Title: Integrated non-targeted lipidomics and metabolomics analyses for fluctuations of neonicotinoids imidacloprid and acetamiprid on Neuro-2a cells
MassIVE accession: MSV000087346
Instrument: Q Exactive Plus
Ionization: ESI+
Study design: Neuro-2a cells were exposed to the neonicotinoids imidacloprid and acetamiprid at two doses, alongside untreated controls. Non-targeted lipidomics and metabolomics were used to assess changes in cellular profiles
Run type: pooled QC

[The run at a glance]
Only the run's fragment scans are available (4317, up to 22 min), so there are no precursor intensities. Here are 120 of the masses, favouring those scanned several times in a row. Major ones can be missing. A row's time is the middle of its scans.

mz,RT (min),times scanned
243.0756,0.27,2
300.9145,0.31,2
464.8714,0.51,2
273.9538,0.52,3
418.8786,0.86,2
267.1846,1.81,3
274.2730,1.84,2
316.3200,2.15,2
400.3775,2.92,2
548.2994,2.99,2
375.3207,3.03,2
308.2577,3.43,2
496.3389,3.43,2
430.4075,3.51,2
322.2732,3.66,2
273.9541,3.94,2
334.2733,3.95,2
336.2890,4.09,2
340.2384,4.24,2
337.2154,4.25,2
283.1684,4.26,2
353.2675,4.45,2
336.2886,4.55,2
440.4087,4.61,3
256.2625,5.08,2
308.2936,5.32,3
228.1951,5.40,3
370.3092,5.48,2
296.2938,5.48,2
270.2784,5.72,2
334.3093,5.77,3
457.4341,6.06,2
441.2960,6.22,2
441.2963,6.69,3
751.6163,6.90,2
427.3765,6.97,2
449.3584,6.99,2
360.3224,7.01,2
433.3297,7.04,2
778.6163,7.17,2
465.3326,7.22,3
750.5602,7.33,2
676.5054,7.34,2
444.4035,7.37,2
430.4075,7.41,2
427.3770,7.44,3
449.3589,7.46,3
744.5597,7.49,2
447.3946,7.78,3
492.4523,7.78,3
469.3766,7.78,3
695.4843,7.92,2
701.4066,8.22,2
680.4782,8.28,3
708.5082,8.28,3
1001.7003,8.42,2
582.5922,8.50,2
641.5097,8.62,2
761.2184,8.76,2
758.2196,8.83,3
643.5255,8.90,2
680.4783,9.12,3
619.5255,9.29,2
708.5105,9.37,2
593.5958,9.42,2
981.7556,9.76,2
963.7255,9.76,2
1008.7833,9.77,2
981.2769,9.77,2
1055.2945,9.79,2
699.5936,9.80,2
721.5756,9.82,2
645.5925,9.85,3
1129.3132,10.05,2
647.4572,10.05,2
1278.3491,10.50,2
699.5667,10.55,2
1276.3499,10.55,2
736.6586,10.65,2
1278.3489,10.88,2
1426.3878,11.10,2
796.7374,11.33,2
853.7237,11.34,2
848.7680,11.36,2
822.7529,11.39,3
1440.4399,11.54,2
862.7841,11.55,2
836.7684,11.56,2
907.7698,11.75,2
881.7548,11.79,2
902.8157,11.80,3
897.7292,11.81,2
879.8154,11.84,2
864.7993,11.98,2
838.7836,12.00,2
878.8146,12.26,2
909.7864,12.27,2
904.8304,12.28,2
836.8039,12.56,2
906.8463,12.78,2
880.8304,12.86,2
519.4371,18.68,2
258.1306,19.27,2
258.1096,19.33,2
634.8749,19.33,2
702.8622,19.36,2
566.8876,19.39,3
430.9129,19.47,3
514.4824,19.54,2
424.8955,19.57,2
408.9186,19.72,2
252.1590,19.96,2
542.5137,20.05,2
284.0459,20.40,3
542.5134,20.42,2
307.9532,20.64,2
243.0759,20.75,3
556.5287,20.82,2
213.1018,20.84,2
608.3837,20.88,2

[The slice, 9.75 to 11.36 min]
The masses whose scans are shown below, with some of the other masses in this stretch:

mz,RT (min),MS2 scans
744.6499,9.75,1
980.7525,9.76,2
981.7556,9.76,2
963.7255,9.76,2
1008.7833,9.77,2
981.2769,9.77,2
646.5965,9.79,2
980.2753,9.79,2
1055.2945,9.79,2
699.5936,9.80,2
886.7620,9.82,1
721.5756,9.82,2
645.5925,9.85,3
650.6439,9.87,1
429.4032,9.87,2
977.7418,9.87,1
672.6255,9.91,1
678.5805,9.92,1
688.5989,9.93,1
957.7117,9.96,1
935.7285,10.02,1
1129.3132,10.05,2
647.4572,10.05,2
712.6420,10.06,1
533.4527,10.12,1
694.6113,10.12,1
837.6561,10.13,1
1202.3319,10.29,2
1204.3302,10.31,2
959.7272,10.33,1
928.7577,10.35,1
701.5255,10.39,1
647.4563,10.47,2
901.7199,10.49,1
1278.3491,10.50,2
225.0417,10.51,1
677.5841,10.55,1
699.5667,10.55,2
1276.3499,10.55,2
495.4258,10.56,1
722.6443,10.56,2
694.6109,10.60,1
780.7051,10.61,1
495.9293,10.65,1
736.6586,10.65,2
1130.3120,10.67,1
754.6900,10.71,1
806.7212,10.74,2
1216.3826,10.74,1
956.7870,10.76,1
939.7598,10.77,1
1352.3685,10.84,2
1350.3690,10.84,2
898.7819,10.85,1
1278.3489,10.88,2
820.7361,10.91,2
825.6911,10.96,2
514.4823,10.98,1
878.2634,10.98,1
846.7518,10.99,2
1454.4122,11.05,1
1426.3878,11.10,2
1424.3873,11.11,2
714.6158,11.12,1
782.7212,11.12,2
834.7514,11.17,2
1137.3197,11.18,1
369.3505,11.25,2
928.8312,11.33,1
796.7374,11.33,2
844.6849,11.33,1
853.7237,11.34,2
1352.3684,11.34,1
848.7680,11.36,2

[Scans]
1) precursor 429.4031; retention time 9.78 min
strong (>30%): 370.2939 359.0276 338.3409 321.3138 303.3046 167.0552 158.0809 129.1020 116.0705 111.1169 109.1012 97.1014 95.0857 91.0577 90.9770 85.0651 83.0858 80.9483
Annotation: Precursor loses C3H9NO2 to 338.3409. Fragments with one fitting formula: 158.0809 C7H12NO3+, 129.1020 C6H13N2O+, 116.0705 C5H10NO2+, 111.1169 C8H15+, 109.1012 C8H13+, 97.1014 C7H13+, 95.0857 C7H11+, 85.0651 C5H9O+, 83.0858 C6H11+.

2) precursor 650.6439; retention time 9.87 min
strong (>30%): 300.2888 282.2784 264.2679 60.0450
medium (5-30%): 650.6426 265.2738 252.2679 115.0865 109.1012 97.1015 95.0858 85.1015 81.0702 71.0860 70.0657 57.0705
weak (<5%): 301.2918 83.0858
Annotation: [M+H]+ of Cer 18:1;O2/24:0, C42H83NO3 (rule-based lipid annotation). Double-bond positions are not determined.
Assigned peaks:
57.0705 = C4H9+
60.0450 = C2H6NO+
70.0657 = C4H8N+
71.0860 = C5H11+
81.0702 = C6H9+
83.0858 = C6H11+
85.1015 = C6H13+
95.0858 = C7H11+
97.1015 = C7H13+
109.1012 = C8H13+
252.2679 = C17H34N+
264.2679 = C18H34N+
282.2784 = C18H36NO+
300.2888 = C18H38NO2+
650.6426 = C42H84NO3+ precursor

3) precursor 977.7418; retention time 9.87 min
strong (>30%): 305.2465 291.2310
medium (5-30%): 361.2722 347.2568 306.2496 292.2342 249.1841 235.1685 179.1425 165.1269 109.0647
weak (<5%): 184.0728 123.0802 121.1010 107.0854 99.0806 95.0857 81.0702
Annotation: Fragments with one fitting formula: 165.1269 C11H17O+, 109.0647 C7H9O+.

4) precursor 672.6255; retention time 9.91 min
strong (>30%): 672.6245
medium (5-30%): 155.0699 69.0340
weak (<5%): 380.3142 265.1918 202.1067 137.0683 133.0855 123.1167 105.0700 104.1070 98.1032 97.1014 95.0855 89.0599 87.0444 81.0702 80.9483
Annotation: Elutes with scan 2, and the two masses fit one molecule, C42H83NO3, as [M+H]+ there and [M+Na]+ here. That would make the ion C42H83NNaO3+.
Assigned peaks:
69.0340 = C4H5O+
81.0702 = C6H9+
87.0444 = C4H7O2+
95.0855 = C7H11+
97.1014 = C7H13+
104.1070 = C5H14NO+
105.0700 = C8H9+
155.0699 = C8H11O3+
380.3142 = C21H43NNaO3+
672.6245 = C42H83NNaO3+ precursor

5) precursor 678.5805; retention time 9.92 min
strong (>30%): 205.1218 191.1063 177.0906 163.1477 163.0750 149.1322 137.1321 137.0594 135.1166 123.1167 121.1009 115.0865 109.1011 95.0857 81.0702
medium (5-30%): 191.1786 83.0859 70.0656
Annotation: Fragments with one fitting formula: 163.1477 C12H19+, 149.1322 C11H17+, 137.1321 C10H17+, 135.1166 C10H15+, 115.0865 C5H11N2O+, 109.1011 C8H13+, 95.0857 C7H11+, 83.0859 C6H11+, 81.0702 C6H9+, 70.0656 C4H8N+.

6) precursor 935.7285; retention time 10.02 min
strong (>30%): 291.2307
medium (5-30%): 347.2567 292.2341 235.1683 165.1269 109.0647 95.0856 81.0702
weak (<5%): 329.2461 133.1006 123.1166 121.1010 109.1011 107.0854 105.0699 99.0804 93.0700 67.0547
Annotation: Fragments with one fitting formula: 109.0647 C7H9O+, 95.0856 C7H11+, 81.0702 C6H9+.

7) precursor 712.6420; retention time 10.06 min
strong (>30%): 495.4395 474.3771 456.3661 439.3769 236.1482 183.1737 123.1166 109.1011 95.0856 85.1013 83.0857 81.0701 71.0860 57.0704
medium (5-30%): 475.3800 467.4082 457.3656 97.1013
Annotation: Ion formula C43H86NO6+; adduct and structure open. (p = 0.99). Likely class: Glycerolipids.
Assigned peaks:
57.0704 = C4H9+
71.0860 = C5H11+
81.0701 = C6H9+
83.0857 = C6H11+
85.1013 = C6H13+
95.0856 = C7H11+
97.1013 = C7H13+
109.1011 = C8H13+
183.1737 = C12H23O+
236.1482 = C10H22NO5+
439.3769 = C27H51O4+
467.4082 = C29H55O4+
474.3771 = C26H52NO6+
495.4395 = C31H59O4+

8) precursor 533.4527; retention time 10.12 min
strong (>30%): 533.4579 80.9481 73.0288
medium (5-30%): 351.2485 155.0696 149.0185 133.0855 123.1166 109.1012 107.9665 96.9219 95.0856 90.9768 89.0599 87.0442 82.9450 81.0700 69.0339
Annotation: Fragments with one fitting formula: 133.0855 C6H13O3+, 109.1012 C8H13+, 95.0856 C7H11+, 89.0599 C4H9O2+, 87.0442 C4H7O2+, 81.0700 C6H9+, 73.0288 C3H5O2+, 69.0339 C4H5O+.

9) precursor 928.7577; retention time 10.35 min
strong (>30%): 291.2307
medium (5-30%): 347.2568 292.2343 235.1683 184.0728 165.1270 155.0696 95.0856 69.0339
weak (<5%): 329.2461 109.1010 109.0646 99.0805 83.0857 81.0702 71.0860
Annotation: Fragments with one fitting formula: 165.1270 C11H17O+, 95.0856 C7H11+, 69.0339 C4H5O+.

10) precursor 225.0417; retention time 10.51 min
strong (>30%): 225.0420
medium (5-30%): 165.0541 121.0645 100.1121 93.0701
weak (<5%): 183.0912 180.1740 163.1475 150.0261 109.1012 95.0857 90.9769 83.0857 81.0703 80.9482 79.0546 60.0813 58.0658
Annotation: Fragments with one fitting formula: 121.0645 C8H9O+, 93.0701 C7H9+, 83.0857 C6H11+, 81.0703 C6H9+, 79.0546 C6H7+.

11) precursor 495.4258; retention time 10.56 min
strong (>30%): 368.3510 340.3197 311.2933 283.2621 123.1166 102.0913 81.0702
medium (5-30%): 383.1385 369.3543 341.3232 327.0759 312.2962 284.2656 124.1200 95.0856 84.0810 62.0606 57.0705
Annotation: Ranked ion formulas (unconfirmed): C28H55N4O3+, score 0.10. Fragments with one fitting formula: 102.0913 C5H12NO+, 95.0856 C7H11+, 84.0810 C5H10N+, 81.0702 C6H9+.

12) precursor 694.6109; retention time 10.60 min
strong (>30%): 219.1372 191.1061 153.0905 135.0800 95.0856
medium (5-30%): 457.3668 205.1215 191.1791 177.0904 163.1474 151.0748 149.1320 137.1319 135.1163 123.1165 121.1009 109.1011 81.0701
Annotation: Likely formula C46H76O3 ([M+NH4]+, ion C46H80NO3+). (p = 0.92). Likely class: Prenol lipids.
Assigned peaks:
81.0701 = C6H9+
95.0856 = C7H11+
109.1011 = C8H13+
135.0800 = C9H11O+
135.1163 = C10H15+
137.1319 = C10H17+
149.1320 = C11H17+
151.0748 = C9H11O2+
153.0905 = C9H13O2+
163.1474 = C12H19+
177.0904 = C11H13O2+
191.1061 = C12H15O2+
191.1791 = C14H23+
205.1215 = C13H17O2+
219.1372 = C14H19O2+
457.3668 = C30H49O3+
Candidates for C46H76O3 [M+NH4]+, with the chance of each:
CCCCCCCCCCCCCCCCCC(=O)Oc1cc2c(c(C)c1C)OC(C)(CCC=C(C)CCC=C(C)CCC=C(C)C)CC2 (in silico) (0.11)
none of these (0.89)

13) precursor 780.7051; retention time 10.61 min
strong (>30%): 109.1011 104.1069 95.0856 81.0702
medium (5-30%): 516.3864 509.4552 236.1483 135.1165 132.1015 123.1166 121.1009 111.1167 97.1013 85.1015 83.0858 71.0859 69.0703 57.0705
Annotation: Ion formula C48H94NO6+; adduct and structure open. (p = 0.95). Likely class: Glycerolipids.
Assigned peaks:
57.0705 = C4H9+
69.0703 = C5H9+
71.0859 = C5H11+
81.0702 = C6H9+
83.0858 = C6H11+
85.1015 = C6H13+
95.0856 = C7H11+
97.1013 = C7H13+
109.1011 = C8H13+
111.1167 = C8H15+
135.1165 = C10H15+
236.1483 = C10H22NO5+
509.4552 = C32H61O4+

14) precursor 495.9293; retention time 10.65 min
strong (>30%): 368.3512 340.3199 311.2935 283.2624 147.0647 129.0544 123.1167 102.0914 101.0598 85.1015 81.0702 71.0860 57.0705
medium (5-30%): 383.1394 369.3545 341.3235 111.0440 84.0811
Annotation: Fragments with one fitting formula: 129.0544 C6H9O3+, 111.0440 C6H7O2+, 102.0914 C5H12NO+, 101.0598 C5H9O2+, 85.1015 C6H13+, 84.0811 C5H10N+, 81.0702 C6H9+, 71.0860 C5H11+.

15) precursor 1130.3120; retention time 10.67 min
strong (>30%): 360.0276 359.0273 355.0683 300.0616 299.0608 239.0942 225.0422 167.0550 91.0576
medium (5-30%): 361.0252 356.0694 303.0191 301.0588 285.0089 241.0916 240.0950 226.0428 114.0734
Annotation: Likely siloxane background ion. (p = 0.95)

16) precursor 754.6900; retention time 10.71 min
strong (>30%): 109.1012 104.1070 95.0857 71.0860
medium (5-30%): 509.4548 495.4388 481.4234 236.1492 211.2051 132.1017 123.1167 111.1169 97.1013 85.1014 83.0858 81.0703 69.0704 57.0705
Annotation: Ion formula C46H92NO6+; adduct and structure open. (p = 0.99). Likely class: Glycerolipids.
Assigned peaks:
57.0705 = C4H9+
69.0704 = C5H9+
71.0860 = C5H11+
81.0703 = C6H9+
83.0858 = C6H11+
85.1014 = C6H13+
95.0857 = C7H11+
97.1013 = C7H13+
109.1012 = C8H13+
111.1169 = C8H15+
211.2051 = C14H27O+
236.1492 = C10H22NO5+
481.4234 = C30H57O4+
509.4548 = C32H61O4+

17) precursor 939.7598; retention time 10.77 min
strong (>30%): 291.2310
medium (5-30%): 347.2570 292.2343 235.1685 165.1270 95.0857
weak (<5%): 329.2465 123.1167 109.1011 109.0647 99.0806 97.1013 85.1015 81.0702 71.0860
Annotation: Fragments with one fitting formula: 165.1270 C11H17O+, 95.0857 C7H11+.

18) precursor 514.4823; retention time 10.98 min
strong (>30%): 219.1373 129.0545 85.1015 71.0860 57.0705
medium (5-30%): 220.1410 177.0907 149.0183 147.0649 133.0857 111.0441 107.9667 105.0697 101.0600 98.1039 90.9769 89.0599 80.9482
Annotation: Ranked ion formulas (unconfirmed): C31H64NO4+, score 0.52. If C31H64NO4+: assigned product ions: 147.0649 C6H11O4+, 129.0545 C6H9O3+, 111.0441 C6H7O2+, 105.0697 C8H9+, 101.0600 C5H9O2+, 85.1015 C6H13+, 71.0860 C5H11+, 57.0705 C4H9+.

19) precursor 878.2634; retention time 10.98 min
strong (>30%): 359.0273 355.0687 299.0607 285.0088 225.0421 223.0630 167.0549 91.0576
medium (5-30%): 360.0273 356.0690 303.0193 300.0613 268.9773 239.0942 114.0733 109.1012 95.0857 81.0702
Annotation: Likely siloxane background ion. (p = 0.95)

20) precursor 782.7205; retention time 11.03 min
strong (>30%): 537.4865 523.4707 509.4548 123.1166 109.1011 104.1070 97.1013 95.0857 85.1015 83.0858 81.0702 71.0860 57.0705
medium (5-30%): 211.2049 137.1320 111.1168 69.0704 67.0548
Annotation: Ion formula C48H96NO6+; adduct and structure open. (p = 0.99). Likely class: Glycerolipids.
Assigned peaks:
57.0705 = C4H9+
67.0548 = C5H7+
69.0704 = C5H9+
71.0860 = C5H11+
81.0702 = C6H9+
83.0858 = C6H11+
85.1015 = C6H13+
95.0857 = C7H11+
97.1013 = C7H13+
109.1011 = C8H13+
111.1168 = C8H15+
137.1320 = C10H17+
211.2049 = C14H27O+
509.4548 = C32H61O4+
523.4707 = C33H63O4+
537.4865 = C34H65O4+

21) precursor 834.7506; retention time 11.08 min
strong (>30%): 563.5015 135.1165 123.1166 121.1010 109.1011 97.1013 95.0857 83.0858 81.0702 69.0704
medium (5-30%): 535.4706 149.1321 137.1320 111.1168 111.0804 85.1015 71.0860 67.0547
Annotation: Best ion formula, uncertain: C52H100NO6+.
Assigned peaks:
67.0547 = C5H7+
69.0704 = C5H9+
71.0860 = C5H11+
81.0702 = C6H9+
83.0858 = C6H11+
85.1015 = C6H13+
95.0857 = C7H11+
97.1013 = C7H13+
109.1011 = C8H13+
111.0804 = C7H11O+
111.1168 = C8H15+
135.1165 = C10H15+
137.1320 = C10H17+
149.1321 = C11H17+
535.4706 = C34H63O4+
563.5015 = C36H67O4+

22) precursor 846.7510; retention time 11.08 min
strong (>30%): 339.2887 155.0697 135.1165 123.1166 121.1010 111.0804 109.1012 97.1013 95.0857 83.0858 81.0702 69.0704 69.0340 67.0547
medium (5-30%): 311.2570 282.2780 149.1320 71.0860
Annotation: Ion formula C53H100NO6+; adduct and structure open. (p = 0.99). Likely class: Glycerolipids.
Assigned peaks:
67.0547 = C5H7+
69.0340 = C4H5O+
69.0704 = C5H9+
71.0860 = C5H11+
81.0702 = C6H9+
83.0858 = C6H11+
95.0857 = C7H11+
97.1013 = C7H13+
109.1012 = C8H13+
111.0804 = C7H11O+
135.1165 = C10H15+
149.1320 = C11H17+
155.0697 = C8H11O3+
282.2780 = C18H36NO+
311.2570 = C19H35O3+
339.2887 = C21H39O3+

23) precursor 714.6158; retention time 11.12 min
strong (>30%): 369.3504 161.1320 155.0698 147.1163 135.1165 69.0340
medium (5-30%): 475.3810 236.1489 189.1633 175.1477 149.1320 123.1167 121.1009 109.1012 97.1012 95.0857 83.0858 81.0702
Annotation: Level 3: CE 22:6 | C49H76O2 | [M+NH4]+. Double-bond position and branching are not determined.
Assigned peaks:
69.0340 = C4H5O+
81.0702 = C6H9+
83.0858 = C6H11+
95.0857 = C7H11+
97.1012 = C7H13+
109.1012 = C8H13+
135.1165 = C10H15+
147.1163 = C11H15+
149.1320 = C11H17+
161.1320 = C12H17+
175.1477 = C13H19+
189.1633 = C14H21+
369.3504 = C27H45+
475.3810 = C33H49NO+•

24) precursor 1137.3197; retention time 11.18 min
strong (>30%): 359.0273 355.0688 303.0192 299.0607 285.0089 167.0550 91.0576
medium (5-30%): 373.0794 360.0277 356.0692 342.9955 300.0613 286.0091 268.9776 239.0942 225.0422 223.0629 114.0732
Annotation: Likely siloxane background ion. (p = 0.95)

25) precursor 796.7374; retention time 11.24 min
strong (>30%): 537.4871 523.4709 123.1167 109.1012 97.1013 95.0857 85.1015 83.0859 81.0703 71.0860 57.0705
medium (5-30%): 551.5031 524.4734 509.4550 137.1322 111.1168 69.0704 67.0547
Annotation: Ion formula C49H98NO6+; adduct and structure open. (p = 0.99). Likely class: Glycerolipids.
Assigned peaks:
57.0705 = C4H9+
67.0547 = C5H7+
69.0704 = C5H9+
71.0860 = C5H11+
81.0703 = C6H9+
83.0859 = C6H11+
85.1015 = C6H13+
95.0857 = C7H11+
97.1013 = C7H13+
109.1012 = C8H13+
111.1168 = C8H15+
137.1322 = C10H17+
509.4550 = C32H61O4+
523.4709 = C33H63O4+
537.4871 = C34H65O4+
551.5031 = C35H67O4+

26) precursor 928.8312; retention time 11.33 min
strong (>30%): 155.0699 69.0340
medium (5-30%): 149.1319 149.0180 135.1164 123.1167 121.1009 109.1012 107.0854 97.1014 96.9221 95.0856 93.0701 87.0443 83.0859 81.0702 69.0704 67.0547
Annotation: Best ion formula, uncertain: C59H110NO6+.
Assigned peaks:
67.0547 = C5H7+
69.0340 = C4H5O+
69.0704 = C5H9+
81.0702 = C6H9+
83.0859 = C6H11+
87.0443 = C4H7O2+
93.0701 = C7H9+
95.0856 = C7H11+
97.1014 = C7H13+
107.0854 = C8H11+
109.1012 = C8H13+
135.1164 = C10H15+
149.1319 = C11H17+
155.0699 = C8H11O3+

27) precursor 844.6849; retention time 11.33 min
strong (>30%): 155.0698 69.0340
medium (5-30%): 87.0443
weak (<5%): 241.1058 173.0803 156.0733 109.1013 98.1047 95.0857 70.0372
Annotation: Fragments with one fitting formula: 155.0698 C8H11O3+, 87.0443 C4H7O2+, 69.0340 C4H5O+.

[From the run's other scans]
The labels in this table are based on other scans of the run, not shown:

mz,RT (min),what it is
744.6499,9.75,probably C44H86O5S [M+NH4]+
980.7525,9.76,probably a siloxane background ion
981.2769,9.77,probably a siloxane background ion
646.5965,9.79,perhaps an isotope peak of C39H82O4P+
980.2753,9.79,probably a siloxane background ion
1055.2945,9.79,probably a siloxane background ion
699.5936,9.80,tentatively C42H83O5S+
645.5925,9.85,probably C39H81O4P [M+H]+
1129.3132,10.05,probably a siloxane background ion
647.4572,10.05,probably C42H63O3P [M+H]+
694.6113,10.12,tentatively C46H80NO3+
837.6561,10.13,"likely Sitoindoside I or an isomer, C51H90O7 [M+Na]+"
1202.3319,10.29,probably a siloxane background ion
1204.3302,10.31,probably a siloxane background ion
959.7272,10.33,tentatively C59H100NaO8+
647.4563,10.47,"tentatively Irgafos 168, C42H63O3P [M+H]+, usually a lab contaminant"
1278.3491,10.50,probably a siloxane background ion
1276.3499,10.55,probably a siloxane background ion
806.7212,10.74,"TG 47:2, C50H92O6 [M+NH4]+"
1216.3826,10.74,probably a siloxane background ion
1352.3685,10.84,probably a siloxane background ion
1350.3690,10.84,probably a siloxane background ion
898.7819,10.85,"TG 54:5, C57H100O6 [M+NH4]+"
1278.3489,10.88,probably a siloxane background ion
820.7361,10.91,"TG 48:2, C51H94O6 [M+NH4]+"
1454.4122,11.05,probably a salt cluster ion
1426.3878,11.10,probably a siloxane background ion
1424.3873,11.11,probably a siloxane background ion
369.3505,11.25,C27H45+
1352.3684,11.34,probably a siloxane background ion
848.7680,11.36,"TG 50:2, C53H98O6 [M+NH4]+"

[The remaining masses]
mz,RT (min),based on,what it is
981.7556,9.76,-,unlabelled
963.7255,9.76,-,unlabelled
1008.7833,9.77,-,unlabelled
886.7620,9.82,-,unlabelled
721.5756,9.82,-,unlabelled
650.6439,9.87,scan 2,"Cer 18:1;O2/24:0, C42H83NO3 [M+H]+"
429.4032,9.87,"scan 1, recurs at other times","unlabelled (perhaps background, or a peak's tail)"
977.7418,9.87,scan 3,unlabelled
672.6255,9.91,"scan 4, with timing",probably [M+Na]+ of the molecule that gives 650.6439 (Cer 18:1;O2/24:0)
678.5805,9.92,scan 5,unlabelled
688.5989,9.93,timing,probably [M+K]+ of the molecule that gives 650.6439 (Cer 18:1;O2/24:0)
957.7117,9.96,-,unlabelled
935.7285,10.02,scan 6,unlabelled
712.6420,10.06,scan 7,C43H86NO6+
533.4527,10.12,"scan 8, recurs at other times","unlabelled (perhaps background, or a peak's tail)"
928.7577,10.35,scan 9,unlabelled
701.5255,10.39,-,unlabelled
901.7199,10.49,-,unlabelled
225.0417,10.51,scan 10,unlabelled
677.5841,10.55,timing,probably [M+H]+ of the molecule that gives 694.6109 (C46H76O3)
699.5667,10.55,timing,probably [M+Na]+ of the molecule that gives 694.6109 (C46H76O3)
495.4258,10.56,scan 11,unlabelled
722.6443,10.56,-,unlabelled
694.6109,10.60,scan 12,probably C46H76O3 [M+NH4]+
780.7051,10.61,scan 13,C48H94NO6+
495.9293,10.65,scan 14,unlabelled
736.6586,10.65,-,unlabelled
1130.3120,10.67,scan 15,probably a siloxane background ion
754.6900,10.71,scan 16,C46H92NO6+
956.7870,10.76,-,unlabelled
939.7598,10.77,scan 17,unlabelled
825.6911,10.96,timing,probably [M+Na]+ of the molecule that gives 820.7361 (TG 48:2)
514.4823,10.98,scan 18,unlabelled
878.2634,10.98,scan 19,probably a siloxane background ion
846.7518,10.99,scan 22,C53H100NO6+
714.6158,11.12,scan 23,"CE 22:6, C49H76O2 [M+NH4]+"
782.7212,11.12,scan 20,C48H96NO6+
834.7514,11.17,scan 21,tentatively C52H100NO6+
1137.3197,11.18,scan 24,probably a siloxane background ion
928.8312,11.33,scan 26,tentatively C59H110NO6+
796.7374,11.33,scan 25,C49H98NO6+
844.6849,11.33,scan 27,unlabelled
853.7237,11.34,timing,probably [M+Na]+ of the molecule that gives 848.7680 (TG 50:2)

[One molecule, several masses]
- At 9.87 min, 3 masses probably come from one molecule, Cer 18:1;O2/24:0 (C42H83NO3): 650.6439 [M+H]+, 672.6255 [M+Na]+ and 688.5989 [M+K]+.
- At 10.60 min, 3 masses probably come from one molecule, C46H76O3: 694.6109 [M+NH4]+, 677.5841 [M+H]+ and 699.5667 [M+Na]+.
- At 10.91 min, 2 masses probably come from one molecule, TG 48:2 (C51H94O6): 820.7361 [M+NH4]+ and 825.6911 [M+Na]+.
- At 11.36 min, 2 masses probably come from one molecule, TG 50:2 (C53H98O6): 848.7680 [M+NH4]+ and 853.7237 [M+Na]+.